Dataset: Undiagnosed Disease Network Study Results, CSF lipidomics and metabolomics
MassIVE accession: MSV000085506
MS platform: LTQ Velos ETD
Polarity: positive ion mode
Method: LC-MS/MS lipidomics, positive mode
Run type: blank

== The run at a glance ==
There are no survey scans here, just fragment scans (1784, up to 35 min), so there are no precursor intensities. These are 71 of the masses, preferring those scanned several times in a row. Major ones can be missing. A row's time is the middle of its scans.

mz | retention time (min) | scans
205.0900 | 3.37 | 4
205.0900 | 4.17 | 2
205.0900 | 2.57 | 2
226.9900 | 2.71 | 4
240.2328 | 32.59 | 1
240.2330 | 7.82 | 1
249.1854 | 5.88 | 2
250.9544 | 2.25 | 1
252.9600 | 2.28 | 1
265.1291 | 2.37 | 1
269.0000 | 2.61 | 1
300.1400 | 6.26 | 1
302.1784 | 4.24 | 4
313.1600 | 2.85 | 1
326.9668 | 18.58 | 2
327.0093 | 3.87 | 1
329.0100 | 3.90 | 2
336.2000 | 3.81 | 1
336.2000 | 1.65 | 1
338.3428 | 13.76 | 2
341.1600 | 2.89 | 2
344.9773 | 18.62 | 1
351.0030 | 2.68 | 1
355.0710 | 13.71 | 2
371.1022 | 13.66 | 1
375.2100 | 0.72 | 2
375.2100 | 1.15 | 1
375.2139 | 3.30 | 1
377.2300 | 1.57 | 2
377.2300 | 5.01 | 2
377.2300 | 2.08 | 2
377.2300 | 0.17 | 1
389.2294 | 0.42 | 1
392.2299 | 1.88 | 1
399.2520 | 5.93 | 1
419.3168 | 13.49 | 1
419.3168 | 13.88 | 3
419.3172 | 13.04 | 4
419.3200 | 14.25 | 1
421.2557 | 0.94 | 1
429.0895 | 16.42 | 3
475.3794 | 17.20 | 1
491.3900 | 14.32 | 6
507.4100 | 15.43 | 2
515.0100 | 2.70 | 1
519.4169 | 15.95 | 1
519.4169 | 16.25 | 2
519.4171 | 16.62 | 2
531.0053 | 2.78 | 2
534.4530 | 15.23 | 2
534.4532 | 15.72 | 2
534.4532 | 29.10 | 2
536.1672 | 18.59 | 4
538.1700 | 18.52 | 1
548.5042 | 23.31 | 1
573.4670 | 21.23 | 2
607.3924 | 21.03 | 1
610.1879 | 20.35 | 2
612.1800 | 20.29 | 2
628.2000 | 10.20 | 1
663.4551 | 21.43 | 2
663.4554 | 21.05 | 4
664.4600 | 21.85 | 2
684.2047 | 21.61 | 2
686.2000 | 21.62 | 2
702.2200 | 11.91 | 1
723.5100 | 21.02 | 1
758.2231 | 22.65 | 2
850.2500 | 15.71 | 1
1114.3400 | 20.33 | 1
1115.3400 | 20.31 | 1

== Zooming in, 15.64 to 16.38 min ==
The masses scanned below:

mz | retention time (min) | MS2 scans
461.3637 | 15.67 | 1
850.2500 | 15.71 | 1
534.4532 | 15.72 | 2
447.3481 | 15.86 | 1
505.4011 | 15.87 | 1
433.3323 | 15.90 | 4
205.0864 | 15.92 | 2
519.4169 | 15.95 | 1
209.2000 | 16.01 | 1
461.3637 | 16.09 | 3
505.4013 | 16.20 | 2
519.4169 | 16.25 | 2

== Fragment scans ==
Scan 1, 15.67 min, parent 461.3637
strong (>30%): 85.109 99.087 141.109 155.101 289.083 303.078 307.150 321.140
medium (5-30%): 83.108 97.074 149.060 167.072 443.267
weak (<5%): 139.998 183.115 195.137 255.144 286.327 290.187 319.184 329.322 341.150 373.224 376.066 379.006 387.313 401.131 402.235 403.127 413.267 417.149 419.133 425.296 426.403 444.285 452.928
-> Composition C29H49O4+; not identified further. A better scan would help confirm this. Much of the strong signal is not assigned to this ion.

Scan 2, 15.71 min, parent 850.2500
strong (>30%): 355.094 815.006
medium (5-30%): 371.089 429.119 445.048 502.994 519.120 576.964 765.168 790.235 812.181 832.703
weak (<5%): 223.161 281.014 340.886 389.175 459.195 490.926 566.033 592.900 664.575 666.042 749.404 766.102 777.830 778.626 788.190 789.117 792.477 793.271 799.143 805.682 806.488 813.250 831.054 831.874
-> Reads as siloxane background ion. A better scan would help confirm this.

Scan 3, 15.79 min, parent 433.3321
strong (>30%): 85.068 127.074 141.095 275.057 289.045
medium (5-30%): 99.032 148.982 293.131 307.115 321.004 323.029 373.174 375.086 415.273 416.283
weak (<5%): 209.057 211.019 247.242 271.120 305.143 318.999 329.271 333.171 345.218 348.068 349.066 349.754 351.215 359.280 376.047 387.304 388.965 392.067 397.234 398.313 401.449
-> Best ion formula, uncertain: C27H45O4+. A better scan would help confirm this. Much of the strong signal is not assigned to this ion.

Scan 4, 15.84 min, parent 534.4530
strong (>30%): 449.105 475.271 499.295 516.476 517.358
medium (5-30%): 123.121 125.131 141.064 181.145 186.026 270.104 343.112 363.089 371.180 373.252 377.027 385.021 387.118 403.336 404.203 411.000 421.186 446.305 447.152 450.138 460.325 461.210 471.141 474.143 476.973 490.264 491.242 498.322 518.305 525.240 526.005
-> Composition C33H60NO4+; not identified further. A better scan would help confirm this. Much of the strong signal is not assigned to this ion.

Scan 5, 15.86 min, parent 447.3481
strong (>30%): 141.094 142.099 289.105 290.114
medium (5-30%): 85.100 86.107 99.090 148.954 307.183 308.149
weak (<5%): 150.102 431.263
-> Best ion formula, uncertain: C28H47O4+. Much of the strong signal is not assigned to this ion.

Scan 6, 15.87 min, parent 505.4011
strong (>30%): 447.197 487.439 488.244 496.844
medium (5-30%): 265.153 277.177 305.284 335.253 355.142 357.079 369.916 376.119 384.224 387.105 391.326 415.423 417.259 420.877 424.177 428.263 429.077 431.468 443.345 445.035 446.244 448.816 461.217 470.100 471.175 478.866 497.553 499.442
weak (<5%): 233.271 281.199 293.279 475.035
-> Best ion formula, uncertain: C30H53N2O4+. A better scan would help confirm this. Much of the strong signal is not assigned to this ion.

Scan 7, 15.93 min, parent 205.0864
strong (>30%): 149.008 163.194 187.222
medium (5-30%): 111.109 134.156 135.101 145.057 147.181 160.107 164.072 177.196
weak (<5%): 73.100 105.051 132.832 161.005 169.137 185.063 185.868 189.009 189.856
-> Best ion formula, uncertain: C12H13O3+. A better scan would help confirm this. Much of the strong signal is not assigned to this ion.

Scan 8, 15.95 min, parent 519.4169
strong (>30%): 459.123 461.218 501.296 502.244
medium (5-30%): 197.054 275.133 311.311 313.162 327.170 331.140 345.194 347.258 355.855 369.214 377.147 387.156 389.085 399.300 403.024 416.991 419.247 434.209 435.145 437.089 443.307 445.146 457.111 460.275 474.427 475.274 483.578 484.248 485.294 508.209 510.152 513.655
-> Best ion formula, uncertain: C31H55N2O4+. A better scan would help confirm this.

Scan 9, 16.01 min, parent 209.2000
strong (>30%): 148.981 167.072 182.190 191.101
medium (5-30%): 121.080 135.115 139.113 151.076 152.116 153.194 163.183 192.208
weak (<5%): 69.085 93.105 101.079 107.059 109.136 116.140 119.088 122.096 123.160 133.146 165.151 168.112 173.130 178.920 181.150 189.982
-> Precursor loses HCN to 182.190. No formula scored well. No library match.

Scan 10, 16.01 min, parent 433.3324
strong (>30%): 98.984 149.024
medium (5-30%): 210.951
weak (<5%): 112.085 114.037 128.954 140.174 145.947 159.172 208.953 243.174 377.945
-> Best ion formula, uncertain: C27H45O4+.
Assigned peaks:
- 149.024 = C8H5O3+
Possible structures for C27H44O4 [M+H]+ (probability):
- 2-O-decyl 1-O-nonyl benzene-1,2-dicarboxylate, CCCCCCCCCCOC(=O)c1ccccc1C(=O)OCCCCCCCCC, p=16%
- other, p=84%

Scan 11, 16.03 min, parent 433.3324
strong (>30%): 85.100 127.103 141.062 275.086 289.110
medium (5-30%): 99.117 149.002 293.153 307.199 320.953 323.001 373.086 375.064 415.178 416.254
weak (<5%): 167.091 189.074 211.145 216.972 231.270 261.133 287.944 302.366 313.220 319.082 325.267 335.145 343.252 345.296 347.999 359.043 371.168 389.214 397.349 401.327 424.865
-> Best ion formula, uncertain: C27H45O4+. A better scan would help confirm this. Much of the strong signal is not assigned to this ion.

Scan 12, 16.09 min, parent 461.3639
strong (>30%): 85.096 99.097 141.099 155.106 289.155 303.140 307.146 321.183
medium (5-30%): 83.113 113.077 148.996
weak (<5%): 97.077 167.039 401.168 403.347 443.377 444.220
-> Best ion formula, uncertain: C29H49O4+. A better scan would help confirm this. Much of the strong signal is not assigned to this ion.

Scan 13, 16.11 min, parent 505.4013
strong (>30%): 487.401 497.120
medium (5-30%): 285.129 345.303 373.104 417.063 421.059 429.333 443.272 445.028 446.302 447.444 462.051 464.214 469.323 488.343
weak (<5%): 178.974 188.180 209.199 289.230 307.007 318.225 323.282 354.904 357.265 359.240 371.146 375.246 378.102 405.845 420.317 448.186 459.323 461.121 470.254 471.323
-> Best ion formula, uncertain: C30H53N2O4+. A better scan would help confirm this. Much of the strong signal is not assigned to this ion.

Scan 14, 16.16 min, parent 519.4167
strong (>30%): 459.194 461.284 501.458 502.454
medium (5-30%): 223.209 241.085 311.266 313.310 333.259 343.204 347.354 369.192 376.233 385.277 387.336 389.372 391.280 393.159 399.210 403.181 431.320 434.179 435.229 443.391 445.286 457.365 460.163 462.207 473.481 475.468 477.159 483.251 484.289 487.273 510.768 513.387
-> Best ion formula, uncertain: C31H55N2O4+. A better scan would help confirm this.

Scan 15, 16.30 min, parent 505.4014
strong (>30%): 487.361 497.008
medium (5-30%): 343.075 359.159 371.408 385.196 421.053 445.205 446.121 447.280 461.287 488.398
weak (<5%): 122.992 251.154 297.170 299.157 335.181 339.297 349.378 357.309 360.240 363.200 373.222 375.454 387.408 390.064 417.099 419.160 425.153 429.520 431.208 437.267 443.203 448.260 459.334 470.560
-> Best ion formula, uncertain: C30H53N2O4+. A better scan would help confirm this.

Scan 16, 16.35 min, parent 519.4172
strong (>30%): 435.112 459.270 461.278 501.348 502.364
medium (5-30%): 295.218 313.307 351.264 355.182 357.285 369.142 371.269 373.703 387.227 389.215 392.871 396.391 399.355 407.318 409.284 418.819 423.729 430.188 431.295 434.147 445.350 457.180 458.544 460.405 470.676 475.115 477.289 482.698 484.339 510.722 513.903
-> Best ion formula, uncertain: C31H55N2O4+. A better scan would help confirm this.

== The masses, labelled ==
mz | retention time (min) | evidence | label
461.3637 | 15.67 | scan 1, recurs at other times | probably C29H49O4+ (the spectrum may be mixed) (perhaps background, or a peak's tail)
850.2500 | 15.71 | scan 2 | probably a siloxane background ion
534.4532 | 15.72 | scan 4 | probably C33H60NO4+ (the spectrum may be mixed)
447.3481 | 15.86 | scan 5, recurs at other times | tentatively C28H47O4+ (the spectrum may be mixed) (perhaps background, or a peak's tail)
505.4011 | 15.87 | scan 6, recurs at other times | tentatively C30H53N2O4+ (the spectrum may be mixed) (perhaps background, or a peak's tail)
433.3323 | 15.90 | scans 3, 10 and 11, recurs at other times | tentatively C27H45O4+ (the spectrum may be mixed) (perhaps background, or a peak's tail)
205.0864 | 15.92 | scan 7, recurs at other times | tentatively C12H13O3+ (the spectrum may be mixed) (perhaps background, or a peak's tail)
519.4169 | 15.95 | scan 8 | tentatively C31H55N2O4+
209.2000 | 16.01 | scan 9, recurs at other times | unlabelled (perhaps background, or a peak's tail)
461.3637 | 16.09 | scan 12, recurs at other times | tentatively C29H49O4+ (the spectrum may be mixed) (perhaps background, or a peak's tail)
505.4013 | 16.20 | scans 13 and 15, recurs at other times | tentatively C30H53N2O4+ (the spectrum may be mixed) (perhaps background, or a peak's tail)
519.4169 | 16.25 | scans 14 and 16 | tentatively C31H55N2O4+